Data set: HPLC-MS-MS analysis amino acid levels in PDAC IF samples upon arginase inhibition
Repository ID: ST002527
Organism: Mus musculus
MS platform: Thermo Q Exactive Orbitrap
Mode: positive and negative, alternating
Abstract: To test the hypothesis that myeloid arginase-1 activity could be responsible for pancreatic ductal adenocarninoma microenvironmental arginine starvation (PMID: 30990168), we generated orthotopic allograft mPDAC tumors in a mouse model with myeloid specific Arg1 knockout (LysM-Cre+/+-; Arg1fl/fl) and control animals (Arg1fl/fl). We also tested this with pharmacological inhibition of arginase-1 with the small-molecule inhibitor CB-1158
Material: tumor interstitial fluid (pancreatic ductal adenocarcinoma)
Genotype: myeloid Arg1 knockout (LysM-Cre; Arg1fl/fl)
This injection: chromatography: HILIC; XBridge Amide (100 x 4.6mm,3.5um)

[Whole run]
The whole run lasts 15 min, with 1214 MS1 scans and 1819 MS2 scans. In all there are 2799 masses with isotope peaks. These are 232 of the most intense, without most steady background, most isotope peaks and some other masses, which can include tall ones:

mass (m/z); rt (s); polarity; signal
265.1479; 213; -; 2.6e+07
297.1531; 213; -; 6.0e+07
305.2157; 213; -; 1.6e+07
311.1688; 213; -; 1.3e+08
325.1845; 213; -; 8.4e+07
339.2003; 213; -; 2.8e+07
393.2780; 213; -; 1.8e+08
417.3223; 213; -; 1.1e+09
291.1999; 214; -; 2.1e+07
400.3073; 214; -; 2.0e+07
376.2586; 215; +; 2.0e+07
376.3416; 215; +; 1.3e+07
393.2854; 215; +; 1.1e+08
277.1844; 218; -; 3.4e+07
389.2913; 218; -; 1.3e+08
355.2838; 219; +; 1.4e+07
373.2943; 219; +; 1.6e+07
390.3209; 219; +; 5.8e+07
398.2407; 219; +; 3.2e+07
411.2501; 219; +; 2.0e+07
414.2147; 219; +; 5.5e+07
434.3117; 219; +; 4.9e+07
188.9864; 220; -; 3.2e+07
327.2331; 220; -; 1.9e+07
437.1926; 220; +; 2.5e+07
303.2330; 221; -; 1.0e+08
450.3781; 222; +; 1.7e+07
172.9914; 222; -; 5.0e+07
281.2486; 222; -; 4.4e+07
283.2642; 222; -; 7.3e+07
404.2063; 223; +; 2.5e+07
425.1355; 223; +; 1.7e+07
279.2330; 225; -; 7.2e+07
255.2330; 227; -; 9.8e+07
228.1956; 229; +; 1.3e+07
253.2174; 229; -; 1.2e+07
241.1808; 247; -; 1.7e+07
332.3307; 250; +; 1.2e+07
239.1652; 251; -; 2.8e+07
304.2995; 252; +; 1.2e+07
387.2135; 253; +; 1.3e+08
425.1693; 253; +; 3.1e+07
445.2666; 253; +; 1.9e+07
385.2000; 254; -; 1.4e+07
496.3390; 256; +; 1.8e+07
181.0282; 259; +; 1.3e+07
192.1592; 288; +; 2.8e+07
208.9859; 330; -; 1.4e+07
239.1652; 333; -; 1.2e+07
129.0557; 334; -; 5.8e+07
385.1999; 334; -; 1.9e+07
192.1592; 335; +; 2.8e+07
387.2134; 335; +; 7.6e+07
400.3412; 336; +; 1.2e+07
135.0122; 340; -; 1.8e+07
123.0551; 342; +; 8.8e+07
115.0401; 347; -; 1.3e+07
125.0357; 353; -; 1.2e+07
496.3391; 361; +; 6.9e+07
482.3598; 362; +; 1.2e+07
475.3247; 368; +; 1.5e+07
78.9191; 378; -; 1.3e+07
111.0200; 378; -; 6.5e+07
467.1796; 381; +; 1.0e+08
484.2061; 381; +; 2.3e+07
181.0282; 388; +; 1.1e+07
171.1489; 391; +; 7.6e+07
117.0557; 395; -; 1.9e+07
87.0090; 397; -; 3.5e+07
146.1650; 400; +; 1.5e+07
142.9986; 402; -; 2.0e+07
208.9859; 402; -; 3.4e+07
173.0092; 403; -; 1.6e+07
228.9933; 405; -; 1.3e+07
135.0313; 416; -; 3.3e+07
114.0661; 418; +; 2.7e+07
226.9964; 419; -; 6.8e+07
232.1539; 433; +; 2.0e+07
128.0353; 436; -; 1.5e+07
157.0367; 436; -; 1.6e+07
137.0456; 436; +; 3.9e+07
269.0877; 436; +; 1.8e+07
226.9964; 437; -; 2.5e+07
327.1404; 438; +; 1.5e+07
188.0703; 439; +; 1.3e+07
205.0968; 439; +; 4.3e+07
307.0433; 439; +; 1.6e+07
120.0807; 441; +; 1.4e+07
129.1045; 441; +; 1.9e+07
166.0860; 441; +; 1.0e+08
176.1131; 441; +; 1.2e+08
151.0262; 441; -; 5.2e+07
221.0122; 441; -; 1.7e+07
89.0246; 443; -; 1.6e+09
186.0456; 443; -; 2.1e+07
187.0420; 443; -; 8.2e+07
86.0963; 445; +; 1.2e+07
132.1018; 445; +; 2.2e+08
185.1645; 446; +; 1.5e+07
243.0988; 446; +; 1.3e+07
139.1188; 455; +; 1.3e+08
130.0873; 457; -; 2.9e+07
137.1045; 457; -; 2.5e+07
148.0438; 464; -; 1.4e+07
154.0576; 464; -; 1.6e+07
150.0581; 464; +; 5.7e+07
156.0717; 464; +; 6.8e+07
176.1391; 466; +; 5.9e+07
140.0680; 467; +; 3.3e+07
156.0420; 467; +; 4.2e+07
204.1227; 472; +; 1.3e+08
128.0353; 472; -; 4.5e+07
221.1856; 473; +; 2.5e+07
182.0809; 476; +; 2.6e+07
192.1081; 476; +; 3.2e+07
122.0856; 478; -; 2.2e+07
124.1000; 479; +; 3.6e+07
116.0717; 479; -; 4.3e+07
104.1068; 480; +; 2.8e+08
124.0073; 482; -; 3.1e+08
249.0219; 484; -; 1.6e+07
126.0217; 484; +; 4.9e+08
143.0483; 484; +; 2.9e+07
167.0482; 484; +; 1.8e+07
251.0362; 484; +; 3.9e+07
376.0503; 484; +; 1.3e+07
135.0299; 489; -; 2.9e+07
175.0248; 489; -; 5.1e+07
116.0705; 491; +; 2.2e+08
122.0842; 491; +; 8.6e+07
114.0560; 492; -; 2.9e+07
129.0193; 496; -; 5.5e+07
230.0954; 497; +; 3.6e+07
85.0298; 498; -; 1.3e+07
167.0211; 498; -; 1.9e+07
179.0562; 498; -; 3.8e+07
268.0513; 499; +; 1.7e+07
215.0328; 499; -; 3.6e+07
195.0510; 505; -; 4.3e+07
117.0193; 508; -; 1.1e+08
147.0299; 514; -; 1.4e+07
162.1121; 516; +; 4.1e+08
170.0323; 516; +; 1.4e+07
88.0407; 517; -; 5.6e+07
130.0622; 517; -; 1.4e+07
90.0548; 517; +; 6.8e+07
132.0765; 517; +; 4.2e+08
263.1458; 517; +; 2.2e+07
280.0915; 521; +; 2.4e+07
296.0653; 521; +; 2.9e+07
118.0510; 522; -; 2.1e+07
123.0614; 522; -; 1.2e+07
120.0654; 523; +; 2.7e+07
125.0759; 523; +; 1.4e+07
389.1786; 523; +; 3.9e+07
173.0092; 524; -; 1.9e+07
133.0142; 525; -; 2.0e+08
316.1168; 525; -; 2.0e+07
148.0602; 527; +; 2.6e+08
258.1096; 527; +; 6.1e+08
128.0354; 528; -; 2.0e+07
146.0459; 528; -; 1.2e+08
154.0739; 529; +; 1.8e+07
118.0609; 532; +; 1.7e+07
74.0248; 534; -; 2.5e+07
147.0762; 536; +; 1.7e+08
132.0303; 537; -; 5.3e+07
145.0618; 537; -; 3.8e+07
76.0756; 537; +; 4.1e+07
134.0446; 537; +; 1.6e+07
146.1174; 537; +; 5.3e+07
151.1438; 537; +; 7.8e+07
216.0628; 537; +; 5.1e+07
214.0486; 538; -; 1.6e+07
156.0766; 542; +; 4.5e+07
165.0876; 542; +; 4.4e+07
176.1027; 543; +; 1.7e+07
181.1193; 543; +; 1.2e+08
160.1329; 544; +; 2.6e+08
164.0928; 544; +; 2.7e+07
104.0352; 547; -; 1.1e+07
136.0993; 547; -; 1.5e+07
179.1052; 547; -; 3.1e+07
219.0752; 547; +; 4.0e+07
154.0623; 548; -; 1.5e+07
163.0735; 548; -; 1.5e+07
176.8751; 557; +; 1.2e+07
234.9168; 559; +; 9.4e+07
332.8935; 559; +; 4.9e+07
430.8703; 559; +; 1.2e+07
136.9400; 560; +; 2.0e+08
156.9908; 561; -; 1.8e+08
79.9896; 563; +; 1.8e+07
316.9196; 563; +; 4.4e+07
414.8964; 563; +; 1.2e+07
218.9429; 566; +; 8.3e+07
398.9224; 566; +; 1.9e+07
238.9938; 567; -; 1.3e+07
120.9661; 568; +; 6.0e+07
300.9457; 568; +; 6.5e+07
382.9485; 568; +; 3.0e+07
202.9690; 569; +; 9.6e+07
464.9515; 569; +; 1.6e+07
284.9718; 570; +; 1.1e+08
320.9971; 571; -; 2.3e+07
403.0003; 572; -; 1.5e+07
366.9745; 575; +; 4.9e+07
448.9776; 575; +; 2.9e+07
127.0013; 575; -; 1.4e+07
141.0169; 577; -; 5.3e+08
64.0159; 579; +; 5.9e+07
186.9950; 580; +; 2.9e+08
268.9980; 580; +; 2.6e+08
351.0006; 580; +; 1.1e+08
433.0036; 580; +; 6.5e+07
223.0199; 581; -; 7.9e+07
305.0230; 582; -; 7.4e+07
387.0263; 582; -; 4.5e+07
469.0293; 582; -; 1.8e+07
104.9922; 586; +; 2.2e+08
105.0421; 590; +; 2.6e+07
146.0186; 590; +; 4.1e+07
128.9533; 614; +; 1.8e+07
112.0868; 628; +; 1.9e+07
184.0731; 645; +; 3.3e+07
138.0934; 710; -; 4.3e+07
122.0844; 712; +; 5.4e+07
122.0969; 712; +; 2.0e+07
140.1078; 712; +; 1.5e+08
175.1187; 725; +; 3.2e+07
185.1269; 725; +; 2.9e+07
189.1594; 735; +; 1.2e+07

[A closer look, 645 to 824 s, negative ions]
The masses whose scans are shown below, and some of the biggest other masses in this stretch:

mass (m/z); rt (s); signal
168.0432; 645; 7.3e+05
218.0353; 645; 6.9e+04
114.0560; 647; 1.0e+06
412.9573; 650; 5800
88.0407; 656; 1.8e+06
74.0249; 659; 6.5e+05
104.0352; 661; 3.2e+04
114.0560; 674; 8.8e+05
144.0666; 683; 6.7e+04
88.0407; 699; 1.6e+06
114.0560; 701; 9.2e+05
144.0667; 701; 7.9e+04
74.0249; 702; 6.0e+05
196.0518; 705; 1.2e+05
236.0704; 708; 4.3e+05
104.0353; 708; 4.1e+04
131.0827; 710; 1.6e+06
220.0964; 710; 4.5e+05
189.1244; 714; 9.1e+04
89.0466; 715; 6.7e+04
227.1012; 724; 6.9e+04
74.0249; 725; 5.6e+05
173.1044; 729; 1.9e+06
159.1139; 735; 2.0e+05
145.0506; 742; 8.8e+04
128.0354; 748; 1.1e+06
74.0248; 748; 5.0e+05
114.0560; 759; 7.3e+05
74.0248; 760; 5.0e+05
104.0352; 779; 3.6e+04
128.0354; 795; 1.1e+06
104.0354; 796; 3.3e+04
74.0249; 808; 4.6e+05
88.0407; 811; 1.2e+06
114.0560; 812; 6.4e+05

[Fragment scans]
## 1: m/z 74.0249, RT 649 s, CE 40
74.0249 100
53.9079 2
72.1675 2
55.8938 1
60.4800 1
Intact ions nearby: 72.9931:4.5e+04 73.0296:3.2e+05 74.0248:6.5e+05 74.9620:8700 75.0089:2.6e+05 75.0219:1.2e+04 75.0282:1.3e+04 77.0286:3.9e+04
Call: Composition C2H4NO2-; not identified further. May be an in-source fragment.

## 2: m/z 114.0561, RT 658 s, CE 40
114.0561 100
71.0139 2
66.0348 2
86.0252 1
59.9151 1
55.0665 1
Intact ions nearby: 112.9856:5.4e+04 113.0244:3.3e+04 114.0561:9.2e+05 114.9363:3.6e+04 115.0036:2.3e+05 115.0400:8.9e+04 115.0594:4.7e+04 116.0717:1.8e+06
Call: Best ion formula, uncertain: C5H8NO2-.
Assigned peaks: m/z 114.0561 C5H8NO2- (precursor) | m/z 86.0252 C3H4NO2- (loss of C2H4) | m/z 71.0139 C3H3O2- (loss of C2H5N) | m/z 66.0348 C4H4N- (loss of CH4O2)

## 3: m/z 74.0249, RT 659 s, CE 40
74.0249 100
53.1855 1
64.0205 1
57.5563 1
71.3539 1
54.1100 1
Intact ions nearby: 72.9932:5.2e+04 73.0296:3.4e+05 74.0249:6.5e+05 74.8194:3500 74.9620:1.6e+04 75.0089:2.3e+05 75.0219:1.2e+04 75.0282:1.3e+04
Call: Composition C2H4NO2-; not identified further. May be an in-source fragment.

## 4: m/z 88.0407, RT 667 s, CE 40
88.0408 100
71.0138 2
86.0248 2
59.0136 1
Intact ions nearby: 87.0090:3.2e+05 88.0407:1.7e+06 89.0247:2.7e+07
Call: Best ion formula, uncertain: C3H6NO2-.
Assigned peaks: m/z 88.0408 C3H6NO2- (precursor) | m/z 71.0138 C3H3O2- (loss of NH3) | m/z 59.0136 C2H3O2- (loss of CH3N)
Chance of each structure for C3H7NO2 [M-H]-: beta-Alanine, NCCC(=O)O, p=13% | other, p=87%

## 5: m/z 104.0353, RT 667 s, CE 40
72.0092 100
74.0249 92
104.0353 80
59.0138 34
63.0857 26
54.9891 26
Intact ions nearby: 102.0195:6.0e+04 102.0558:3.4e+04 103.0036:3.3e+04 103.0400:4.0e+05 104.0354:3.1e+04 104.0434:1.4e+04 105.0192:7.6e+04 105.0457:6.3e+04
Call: C3H6NO3-; most likely C3H7NO3 as [M-H]-. No structure assigned.
Assigned peaks: m/z 104.0353 C3H6NO3- (precursor) | m/z 74.0249 C2H4NO2- (loss of CH2O) | m/z 72.0092 C2H2NO2- (loss of CH4O) | m/z 59.0138 C2H3O2- (loss of CH3NO)

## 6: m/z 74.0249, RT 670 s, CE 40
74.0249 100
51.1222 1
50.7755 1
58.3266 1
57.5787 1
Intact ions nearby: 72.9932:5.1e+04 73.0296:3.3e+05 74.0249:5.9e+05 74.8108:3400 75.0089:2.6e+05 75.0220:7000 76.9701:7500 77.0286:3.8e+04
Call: Best ion formula, uncertain: C2H4NO2-. May be an in-source fragment.

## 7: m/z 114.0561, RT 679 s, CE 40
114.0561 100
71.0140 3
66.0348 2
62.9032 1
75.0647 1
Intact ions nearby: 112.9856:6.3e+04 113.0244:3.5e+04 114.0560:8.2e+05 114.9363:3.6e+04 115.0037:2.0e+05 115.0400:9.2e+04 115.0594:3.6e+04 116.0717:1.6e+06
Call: C5H8NO2-; most likely C5H9NO2 as [M-H]-. No structure assigned.
Assigned peaks: m/z 114.0561 C5H8NO2- (precursor) | m/z 71.0140 C3H3O2- (loss of C2H5N) | m/z 66.0348 C4H4N- (loss of CH4O2)

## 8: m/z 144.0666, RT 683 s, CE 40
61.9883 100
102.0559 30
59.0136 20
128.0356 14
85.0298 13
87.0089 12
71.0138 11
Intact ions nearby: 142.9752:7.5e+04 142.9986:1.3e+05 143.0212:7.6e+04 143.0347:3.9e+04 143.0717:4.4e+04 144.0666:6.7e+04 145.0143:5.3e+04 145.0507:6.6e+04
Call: Best ion formula, uncertain: C6H10NO3-. The spectrum may be mixed.
Assigned peaks: m/z 128.0356 C5H6NO3- (loss of CH4) | m/z 102.0559 C4H8NO2- (loss of C2H2O) | m/z 87.0089 C3H3O3- (loss of C3H7N) | m/z 85.0298 C4H5O2- (loss of C2H5NO) | m/z 71.0138 C3H3O2- (loss of C3H7NO) | m/z 59.0136 C2H3O2- (loss of C4H7NO)

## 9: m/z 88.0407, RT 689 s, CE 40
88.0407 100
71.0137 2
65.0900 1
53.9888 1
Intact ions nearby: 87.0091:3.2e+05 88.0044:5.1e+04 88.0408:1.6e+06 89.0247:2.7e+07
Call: Best ion formula, uncertain: C3H6NO2-.

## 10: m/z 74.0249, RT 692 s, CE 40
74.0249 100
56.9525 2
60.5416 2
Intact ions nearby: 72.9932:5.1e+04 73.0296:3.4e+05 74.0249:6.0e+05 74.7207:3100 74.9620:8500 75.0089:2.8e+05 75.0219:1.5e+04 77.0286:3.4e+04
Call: Composition C2H4NO2-; not identified further. May be an in-source fragment.

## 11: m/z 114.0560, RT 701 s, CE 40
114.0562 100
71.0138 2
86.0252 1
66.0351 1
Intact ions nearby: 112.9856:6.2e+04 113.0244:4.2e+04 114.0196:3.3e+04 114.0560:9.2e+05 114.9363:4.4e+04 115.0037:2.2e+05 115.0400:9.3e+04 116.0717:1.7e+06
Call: [M-H]- of C5H9NO2, probably Proline, O=C(O)C1CCCN1. Class: Carboxylic acids and derivatives.
Assigned peaks: m/z 114.0562 C5H8NO2- (precursor) | m/z 86.0252 C3H4NO2- (loss of C2H4) | m/z 71.0138 C3H3O2- (loss of C2H5N) | m/z 66.0351 C4H4N- (loss of CH4O2)
Chance of each structure for C5H9NO2 [M-H]-: Proline, O=C(O)C1CCCN1, p=75% | 4-methylazetidine-2-carboxylic acid, CC1CC(C(=O)O)N1, p=4% | 1-methylazetidine-2-carboxylic acid, CN1CCC1C(=O)O, p=4% | other, p=17%

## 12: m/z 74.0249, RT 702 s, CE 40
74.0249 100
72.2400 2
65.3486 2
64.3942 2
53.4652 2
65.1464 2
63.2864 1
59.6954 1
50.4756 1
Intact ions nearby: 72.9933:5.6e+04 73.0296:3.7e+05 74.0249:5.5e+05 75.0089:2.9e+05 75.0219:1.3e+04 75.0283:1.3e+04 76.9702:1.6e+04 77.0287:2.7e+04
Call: Composition C2H4NO2-; not identified further. May be an in-source fragment.

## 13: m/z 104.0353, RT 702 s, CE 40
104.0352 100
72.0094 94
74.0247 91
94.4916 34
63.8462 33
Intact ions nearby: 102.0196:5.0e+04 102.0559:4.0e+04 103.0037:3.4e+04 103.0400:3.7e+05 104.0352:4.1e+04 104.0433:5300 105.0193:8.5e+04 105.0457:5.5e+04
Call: [M-H]- of C3H7NO3, probably SERINE, NC(CO)C(=O)O.
Assigned peaks: m/z 104.0352 C3H6NO3- (precursor) | m/z 74.0247 C2H4NO2- glycinate | m/z 72.0094 C2H2NO2- (loss of CH4O)
Chance of each structure for C3H7NO3 [M-H]-: SERINE, NC(CO)C(=O)O, p=89% | other, p=11%

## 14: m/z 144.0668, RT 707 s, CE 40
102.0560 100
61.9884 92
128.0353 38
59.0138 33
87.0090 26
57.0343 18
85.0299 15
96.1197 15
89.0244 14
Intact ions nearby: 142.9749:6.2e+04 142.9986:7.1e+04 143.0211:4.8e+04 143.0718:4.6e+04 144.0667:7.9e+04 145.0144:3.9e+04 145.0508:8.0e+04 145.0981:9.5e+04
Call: Best ion formula, uncertain: C6H10NO3-.
Assigned peaks: m/z 128.0353 C5H6NO3- (loss of CH4) | m/z 102.0560 C4H8NO2- (loss of C2H2O) | m/z 89.0244 C3H5O3- (loss of C3H5N) | m/z 87.0090 C3H3O3- (loss of C3H7N) | m/z 85.0299 C4H5O2- (loss of C2H5NO) | m/z 59.0138 C2H3O2- (loss of C4H7NO) | m/z 57.0343 C3H5O- (loss of C3H5NO2)

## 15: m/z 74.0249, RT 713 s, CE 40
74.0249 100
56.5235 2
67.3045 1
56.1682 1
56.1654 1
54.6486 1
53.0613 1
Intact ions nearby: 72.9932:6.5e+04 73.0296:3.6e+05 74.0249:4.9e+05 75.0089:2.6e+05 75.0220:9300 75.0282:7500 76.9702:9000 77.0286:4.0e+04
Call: Best ion formula, uncertain: C2H4NO2-. May be an in-source fragment.

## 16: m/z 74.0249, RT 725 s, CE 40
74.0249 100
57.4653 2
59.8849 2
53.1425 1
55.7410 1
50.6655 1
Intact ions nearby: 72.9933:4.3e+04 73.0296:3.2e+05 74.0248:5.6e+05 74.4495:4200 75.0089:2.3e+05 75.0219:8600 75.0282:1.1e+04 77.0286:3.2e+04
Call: Composition C2H4NO2-; not identified further. May be an in-source fragment.

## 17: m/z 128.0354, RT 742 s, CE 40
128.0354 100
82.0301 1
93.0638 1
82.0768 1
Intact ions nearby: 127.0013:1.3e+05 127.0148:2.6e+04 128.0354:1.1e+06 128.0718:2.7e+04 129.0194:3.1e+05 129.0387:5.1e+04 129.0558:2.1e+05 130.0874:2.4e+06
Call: Best ion formula, uncertain: C5H6NO3-.

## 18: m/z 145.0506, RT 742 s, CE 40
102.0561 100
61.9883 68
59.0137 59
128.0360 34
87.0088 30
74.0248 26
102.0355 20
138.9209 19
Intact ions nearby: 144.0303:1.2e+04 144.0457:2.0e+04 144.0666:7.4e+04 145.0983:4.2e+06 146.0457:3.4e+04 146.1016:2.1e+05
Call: Small ions: 87.0088 C3H3O3-, 74.0248 C2H4NO2-, 59.0137 C2H3O2-. Commonly read as 74.0248 (glycinate), though other structures fit. Formula: undetermined. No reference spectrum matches. The spectrum may be mixed.

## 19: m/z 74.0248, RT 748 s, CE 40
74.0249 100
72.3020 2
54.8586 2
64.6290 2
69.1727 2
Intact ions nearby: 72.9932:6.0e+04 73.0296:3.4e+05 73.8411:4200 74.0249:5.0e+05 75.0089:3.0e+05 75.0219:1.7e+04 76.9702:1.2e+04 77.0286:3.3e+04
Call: Composition C2H4NO2-; not identified further. May be an in-source fragment.

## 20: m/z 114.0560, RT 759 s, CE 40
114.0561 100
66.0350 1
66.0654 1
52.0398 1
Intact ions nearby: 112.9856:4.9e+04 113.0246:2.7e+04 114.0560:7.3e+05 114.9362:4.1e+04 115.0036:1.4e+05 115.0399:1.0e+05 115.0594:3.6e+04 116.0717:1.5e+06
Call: C5H8NO2-; most likely C5H9NO2 as [M-H]-. No structure assigned.

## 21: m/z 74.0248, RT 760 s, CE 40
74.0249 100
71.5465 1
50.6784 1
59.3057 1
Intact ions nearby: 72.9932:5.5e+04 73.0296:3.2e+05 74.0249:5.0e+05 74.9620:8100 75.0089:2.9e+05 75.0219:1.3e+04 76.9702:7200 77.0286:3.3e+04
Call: Composition C2H4NO2-; not identified further. May be an in-source fragment.

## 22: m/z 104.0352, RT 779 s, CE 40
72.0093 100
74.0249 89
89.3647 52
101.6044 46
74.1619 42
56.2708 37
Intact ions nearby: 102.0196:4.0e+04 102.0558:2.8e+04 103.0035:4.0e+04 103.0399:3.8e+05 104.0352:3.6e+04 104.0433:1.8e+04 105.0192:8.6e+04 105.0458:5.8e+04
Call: [M-H]- of C3H7NO3, probably SERINE, NC(CO)C(=O)O. Class: Carboxylic acids and derivatives.
Assigned peaks: m/z 74.0249 C2H4NO2- glycinate | m/z 72.0093 C2H2NO2- (loss of CH4O)
Chance of each structure for C3H7NO3 [M-H]-: SERINE, NC(CO)C(=O)O, p=89% | other, p=11%

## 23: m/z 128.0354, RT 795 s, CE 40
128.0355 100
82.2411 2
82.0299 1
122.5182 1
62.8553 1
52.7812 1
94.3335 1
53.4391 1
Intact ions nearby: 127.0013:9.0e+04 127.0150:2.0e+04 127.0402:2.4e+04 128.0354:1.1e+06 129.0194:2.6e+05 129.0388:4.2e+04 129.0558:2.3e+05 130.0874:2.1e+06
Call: Composition C5H6NO3-; not identified further. A better scan would help confirm this.

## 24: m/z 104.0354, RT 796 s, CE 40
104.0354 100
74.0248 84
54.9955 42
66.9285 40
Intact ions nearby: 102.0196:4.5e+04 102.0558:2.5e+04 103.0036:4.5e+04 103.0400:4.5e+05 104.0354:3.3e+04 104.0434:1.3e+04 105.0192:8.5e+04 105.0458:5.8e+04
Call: Best ion formula, uncertain: C3H6NO3-.
Assigned peaks: m/z 104.0354 C3H6NO3- (precursor) | m/z 74.0248 C2H4NO2- (loss of CH2O)
Chance of each structure for C3H7NO3 [M-H]-: SERINE, NC(CO)C(=O)O, p=34% | other, p=66%

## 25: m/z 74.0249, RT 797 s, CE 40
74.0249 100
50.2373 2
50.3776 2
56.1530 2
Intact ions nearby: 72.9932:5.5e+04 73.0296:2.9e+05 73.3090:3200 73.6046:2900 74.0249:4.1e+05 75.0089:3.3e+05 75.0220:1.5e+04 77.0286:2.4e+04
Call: Composition C2H4NO2-; not identified further. May be an in-source fragment.

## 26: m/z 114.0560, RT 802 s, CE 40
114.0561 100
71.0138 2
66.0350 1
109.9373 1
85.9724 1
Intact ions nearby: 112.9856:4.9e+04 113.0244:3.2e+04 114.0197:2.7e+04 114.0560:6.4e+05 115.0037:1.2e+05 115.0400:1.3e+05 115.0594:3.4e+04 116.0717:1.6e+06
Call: C5H8NO2-; most likely C5H9NO2 as [M-H]-. No structure assigned.
Assigned peaks: m/z 114.0561 C5H8NO2- (precursor) | m/z 71.0138 C3H3O2- (loss of C2H5N) | m/z 66.0350 C4H4N- (loss of CH4O2)

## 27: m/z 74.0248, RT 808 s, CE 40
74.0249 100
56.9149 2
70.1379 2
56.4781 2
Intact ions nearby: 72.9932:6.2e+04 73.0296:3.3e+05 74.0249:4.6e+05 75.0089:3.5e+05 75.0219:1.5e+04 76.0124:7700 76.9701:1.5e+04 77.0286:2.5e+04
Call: Composition C2H4NO2-; not identified further. May be an in-source fragment.

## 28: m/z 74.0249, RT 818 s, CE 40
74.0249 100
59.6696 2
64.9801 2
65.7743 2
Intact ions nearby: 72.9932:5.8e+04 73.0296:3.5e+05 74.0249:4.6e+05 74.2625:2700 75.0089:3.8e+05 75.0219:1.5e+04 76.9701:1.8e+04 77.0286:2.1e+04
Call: Composition C2H4NO2-; not identified further. May be an in-source fragment.

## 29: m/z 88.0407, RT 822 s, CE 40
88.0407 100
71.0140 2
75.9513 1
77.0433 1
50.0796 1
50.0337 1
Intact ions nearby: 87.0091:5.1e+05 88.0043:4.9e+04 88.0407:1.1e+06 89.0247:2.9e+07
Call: Best ion formula, uncertain: C3H6NO2-.

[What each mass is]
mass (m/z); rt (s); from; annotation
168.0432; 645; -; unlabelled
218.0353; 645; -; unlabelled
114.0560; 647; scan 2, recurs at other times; tentatively C5H8NO2- (perhaps background, or a peak's tail)
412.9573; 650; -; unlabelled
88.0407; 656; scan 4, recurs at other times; tentatively C3H6NO2- (perhaps background, or a peak's tail)
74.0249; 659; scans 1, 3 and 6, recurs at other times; probably C2H4NO2- (perhaps background, or a peak's tail)
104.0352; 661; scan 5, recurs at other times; probably C3H7NO3 [M-H]- (perhaps background, or a peak's tail)
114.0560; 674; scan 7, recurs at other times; probably C5H9NO2 [M-H]- (perhaps background, or a peak's tail)
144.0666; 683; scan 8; tentatively C6H10NO3- (the spectrum may be mixed)
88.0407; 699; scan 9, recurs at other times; tentatively C3H6NO2- (perhaps background, or a peak's tail)
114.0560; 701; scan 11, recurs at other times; likely Proline, C5H9NO2 [M-H]- (perhaps background, or a peak's tail)
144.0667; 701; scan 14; tentatively C6H10NO3-
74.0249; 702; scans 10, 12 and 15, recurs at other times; probably C2H4NO2- (perhaps background, or a peak's tail)
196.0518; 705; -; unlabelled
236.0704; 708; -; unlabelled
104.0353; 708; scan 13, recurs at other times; likely SERINE, C3H7NO3 [M-H]- (perhaps background, or a peak's tail)
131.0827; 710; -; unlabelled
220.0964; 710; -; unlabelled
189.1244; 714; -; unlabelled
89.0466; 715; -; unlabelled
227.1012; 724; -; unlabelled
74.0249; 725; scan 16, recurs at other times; probably C2H4NO2- (perhaps background, or a peak's tail)
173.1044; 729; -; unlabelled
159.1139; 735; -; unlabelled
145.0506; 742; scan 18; unlabelled
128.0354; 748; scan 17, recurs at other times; tentatively C5H6NO3- (perhaps background, or a peak's tail)
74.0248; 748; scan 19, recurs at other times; probably C2H4NO2- (perhaps background, or a peak's tail)
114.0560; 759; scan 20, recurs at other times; probably C5H9NO2 [M-H]- (perhaps background, or a peak's tail)
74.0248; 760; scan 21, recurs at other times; probably C2H4NO2- (perhaps background, or a peak's tail)
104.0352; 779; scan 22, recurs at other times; likely SERINE, C3H7NO3 [M-H]- (perhaps background, or a peak's tail)
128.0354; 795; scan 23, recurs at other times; probably C5H6NO3- (perhaps background, or a peak's tail)
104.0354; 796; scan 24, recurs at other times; tentatively C3H6NO3- (perhaps background, or a peak's tail)
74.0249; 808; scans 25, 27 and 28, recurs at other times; probably C2H4NO2- (perhaps background, or a peak's tail)
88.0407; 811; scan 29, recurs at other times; tentatively C3H6NO2- (perhaps background, or a peak's tail)
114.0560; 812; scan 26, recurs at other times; probably C5H9NO2 [M-H]- (perhaps background, or a peak's tail)